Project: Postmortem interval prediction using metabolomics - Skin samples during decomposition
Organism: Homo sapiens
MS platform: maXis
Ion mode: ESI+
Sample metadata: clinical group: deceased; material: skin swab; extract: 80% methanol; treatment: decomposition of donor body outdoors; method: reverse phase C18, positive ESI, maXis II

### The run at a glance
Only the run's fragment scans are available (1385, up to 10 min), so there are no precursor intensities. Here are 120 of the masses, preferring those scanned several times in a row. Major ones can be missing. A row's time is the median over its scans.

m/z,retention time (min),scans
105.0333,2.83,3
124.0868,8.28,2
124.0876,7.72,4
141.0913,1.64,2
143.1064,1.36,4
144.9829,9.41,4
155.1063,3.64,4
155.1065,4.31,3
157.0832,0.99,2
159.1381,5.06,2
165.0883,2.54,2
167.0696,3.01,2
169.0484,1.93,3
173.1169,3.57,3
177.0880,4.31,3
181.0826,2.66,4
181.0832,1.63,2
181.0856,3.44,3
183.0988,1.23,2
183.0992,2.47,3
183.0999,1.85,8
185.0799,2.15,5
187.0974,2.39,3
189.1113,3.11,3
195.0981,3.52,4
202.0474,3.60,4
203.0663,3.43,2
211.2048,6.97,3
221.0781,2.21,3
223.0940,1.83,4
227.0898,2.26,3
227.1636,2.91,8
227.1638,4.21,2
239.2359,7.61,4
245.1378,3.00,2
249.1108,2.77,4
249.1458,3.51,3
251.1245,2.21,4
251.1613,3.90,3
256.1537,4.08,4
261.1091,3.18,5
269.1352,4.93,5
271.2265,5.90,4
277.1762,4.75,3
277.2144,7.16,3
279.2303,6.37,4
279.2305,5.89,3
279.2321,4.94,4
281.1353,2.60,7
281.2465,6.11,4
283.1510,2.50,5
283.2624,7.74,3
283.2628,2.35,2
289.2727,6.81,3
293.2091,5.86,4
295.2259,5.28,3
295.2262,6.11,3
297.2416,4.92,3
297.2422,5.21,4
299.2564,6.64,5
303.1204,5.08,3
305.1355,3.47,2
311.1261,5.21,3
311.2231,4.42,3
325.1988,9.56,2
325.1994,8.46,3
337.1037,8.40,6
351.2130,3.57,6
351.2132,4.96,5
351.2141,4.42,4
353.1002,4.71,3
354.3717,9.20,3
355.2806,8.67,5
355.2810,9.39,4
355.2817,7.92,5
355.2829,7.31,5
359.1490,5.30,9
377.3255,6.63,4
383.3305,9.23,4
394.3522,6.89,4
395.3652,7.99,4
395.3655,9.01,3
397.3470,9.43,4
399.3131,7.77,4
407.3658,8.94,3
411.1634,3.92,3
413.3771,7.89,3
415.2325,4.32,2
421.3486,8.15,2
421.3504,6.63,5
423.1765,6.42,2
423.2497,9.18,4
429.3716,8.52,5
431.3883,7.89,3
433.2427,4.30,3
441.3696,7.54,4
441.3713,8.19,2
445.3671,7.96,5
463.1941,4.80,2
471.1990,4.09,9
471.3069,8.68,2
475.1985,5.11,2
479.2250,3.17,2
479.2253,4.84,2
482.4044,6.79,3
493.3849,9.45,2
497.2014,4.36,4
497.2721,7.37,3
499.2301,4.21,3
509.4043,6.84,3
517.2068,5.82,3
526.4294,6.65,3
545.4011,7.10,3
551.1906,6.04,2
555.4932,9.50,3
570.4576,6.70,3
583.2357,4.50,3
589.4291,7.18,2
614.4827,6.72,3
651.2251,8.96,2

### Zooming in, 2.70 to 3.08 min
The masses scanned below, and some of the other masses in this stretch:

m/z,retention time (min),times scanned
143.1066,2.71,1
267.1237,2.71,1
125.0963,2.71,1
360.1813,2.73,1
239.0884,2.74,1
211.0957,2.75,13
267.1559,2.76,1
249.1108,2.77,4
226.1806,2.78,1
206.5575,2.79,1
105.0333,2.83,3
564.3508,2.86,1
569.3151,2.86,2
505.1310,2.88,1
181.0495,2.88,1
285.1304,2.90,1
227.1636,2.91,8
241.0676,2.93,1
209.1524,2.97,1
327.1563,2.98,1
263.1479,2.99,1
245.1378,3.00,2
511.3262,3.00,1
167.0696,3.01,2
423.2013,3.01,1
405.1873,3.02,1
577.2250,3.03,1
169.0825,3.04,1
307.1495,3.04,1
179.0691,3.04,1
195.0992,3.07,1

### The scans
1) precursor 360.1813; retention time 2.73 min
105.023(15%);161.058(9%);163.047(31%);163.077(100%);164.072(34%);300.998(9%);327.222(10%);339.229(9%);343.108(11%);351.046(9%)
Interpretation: Composition C20H26NO5+; not identified further. Likely class: Benzene and substituted derivatives. A better scan would help confirm this.
Annotated peaks: m/z 163.077 C10H11O2+; m/z 164.072 C9H10NO2+

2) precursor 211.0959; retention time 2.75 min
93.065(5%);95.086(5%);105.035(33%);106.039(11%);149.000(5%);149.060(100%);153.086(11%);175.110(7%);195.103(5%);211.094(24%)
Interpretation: [M+H]+ of C11H14O4, probably 2-(2-Hydroxyethoxy)ethyl benzoate, O=C(OCCOCCO)c1ccccc1. Likely class: Benzene and substituted derivatives. A better scan would help confirm this.
Structure candidates for C11H14O4 [M+H]+, most likely first: 77% 2-(2-Hydroxyethoxy)ethyl benzoate, O=C(OCCOCCO)c1ccccc1; 23% something else
Annotated peaks: m/z 95.086 C7H11+; m/z 149.060 C9H9O2+ (piece *CCOC(=O)c1ccccc1); m/z 211.094 C11H15O4+ precursor

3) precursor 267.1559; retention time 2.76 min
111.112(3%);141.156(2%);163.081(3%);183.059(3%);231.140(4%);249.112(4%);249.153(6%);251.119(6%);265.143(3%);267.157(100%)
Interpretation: Best ion formula, uncertain: C15H23O4+. A better scan would help confirm this.

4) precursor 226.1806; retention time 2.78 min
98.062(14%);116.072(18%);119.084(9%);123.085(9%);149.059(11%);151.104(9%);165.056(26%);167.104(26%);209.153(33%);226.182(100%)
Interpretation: Best ion formula, uncertain: C13H24NO2+.

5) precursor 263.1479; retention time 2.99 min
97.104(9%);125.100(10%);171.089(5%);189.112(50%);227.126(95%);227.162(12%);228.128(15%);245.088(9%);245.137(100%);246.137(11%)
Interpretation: C12H23O6+; most likely C12H22O6 as [M+H]+. No structure assigned. Likely class: Hydroxy acids and derivatives. A better scan would help confirm this.
Annotated peaks: m/z 189.112 C9H17O4+ (C3H6O2 lost); m/z 227.126 C12H19O4+ (2 H2O lost); m/z 245.137 C12H21O5+ (H2O lost)

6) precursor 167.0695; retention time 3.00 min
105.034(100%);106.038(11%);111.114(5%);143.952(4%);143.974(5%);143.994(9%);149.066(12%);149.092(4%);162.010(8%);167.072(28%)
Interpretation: Tentatively 2-Hydroxyethyl benzoate, O=C(OCCO)c1ccccc1 (C9H10O3, [M+H]+). A better scan would help confirm this.
Structure candidates for C9H10O3 [M+H]+, most likely first: 61% 2-Hydroxyethyl benzoate, O=C(OCCO)c1ccccc1; 3% 2-phenyl-1,3-dioxolan-2-ol, OC1(c2ccccc2)OCCO1; 36% something else
Annotated peaks: m/z 105.034 C7H5O+ (C2H6O2 lost); m/z 167.072 C9H11O3+ precursor

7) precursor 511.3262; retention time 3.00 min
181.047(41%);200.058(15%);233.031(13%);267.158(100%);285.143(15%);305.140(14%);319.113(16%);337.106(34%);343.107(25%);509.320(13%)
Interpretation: Composition C26H48NaO8+; not identified further. A better scan would help confirm this.

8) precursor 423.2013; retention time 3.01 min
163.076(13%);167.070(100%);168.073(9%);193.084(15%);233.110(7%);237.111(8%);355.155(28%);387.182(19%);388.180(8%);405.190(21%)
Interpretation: Tentatively 5,5'-Dimethoxysecoisolariciresinol, COc1cc(CC(CO)C(CO)Cc2cc(OC)c(O)c(OC)c2)cc(OC)c1O (C22H30O8, [M+H]+). Likely class: Dibenzylbutane lignans.
Structure candidates for C22H30O8 [M+H]+, most likely first: 56% 5,5'-Dimethoxysecoisolariciresinol, COc1cc(CC(CO)C(CO)Cc2cc(OC)c(O)c(OC)c2)cc(OC)c1O; 44% something else
Annotated peaks: m/z 163.076 C10H11O2+; m/z 167.070 C9H11O3+; m/z 193.084 C11H13O3+; m/z 237.111 C13H17O4+; m/z 355.155 C21H23O5+; m/z 387.182 C22H27O6+ (2 H2O lost); m/z 405.190 C22H29O7+ (H2O lost)

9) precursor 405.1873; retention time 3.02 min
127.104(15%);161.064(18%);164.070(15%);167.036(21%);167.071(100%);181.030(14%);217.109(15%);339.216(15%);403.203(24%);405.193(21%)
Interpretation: Best ion formula, uncertain: C22H29O7+. A better scan would help confirm this.

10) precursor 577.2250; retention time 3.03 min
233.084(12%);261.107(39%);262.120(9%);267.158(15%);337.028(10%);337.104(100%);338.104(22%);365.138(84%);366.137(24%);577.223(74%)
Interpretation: C27H38NaO12+; most likely C27H38O12 as [M+Na]+. No structure assigned. Likely class: Lignan glycosides. This ion alone may not settle the call.
Annotated peaks: m/z 261.107 C13H18NaO4+; m/z 337.104 C18H18NaO5+; m/z 365.138 C20H22NaO5+

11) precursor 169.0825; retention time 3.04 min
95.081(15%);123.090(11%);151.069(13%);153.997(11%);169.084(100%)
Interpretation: Best ion formula, uncertain: C7H14NaO3+. A better scan would help confirm this.

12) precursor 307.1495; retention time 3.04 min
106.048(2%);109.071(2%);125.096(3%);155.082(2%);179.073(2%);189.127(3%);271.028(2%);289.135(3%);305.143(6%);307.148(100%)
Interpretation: Best ion formula, uncertain: C15H24NaO5+. This ion alone may not settle the call.

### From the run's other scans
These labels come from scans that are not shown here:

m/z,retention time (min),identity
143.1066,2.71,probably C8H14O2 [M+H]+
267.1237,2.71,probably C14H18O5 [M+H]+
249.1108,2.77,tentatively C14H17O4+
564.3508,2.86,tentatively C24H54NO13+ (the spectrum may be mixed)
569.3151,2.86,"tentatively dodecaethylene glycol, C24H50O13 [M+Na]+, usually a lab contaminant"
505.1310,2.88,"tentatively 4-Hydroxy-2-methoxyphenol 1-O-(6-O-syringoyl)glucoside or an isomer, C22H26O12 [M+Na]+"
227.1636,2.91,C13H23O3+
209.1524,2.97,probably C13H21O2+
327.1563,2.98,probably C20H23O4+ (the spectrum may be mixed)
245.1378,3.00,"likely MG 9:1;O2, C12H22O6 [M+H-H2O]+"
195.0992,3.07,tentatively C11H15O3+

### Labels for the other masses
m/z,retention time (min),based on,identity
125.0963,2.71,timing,probably [M+H-H2O]+ of the molecule that gives 143.1066 (C8H14O2)
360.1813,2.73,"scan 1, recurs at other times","probably C20H26NO5+ (perhaps background, or a peak's tail)"
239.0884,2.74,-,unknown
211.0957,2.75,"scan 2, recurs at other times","likely 2-(2-Hydroxyethoxy)ethyl benzoate, C11H14O4 [M+H]+, usually a lab contaminant (perhaps background, or a peak's tail)"
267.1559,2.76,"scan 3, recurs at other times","tentatively C15H23O4+ (perhaps background, or a peak's tail)"
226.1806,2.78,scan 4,tentatively C13H24NO2+
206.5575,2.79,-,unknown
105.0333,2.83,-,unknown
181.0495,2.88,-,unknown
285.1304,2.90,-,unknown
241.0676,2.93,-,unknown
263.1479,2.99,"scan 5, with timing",probably [M+H]+ of the molecule that gives 245.1378 (likely MG 9:1;O2)
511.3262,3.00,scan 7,probably C26H48NaO8+
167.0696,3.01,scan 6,"tentatively 2-Hydroxyethyl benzoate, C9H10O3 [M+H]+, usually a lab contaminant"
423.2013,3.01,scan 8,"tentatively 5,5'-Dimethoxysecoisolariciresinol, C22H30O8 [M+H]+"
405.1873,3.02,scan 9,tentatively C22H29O7+
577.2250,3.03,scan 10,probably C27H38O12 [M+Na]+
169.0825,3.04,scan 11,tentatively C7H14NaO3+
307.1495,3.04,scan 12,tentatively C15H24NaO5+
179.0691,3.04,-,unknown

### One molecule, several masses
- At 2.71 min, 2 masses probably come from one molecule, C8H14O2: 143.1066 [M+H]+ and 125.0963 [M+H-H2O]+.
- At 3.00 min, 2 masses probably come from one molecule, likely MG 9:1;O2 (C12H22O6): 245.1378 [M+H-H2O]+ and 263.1479 [M+H]+.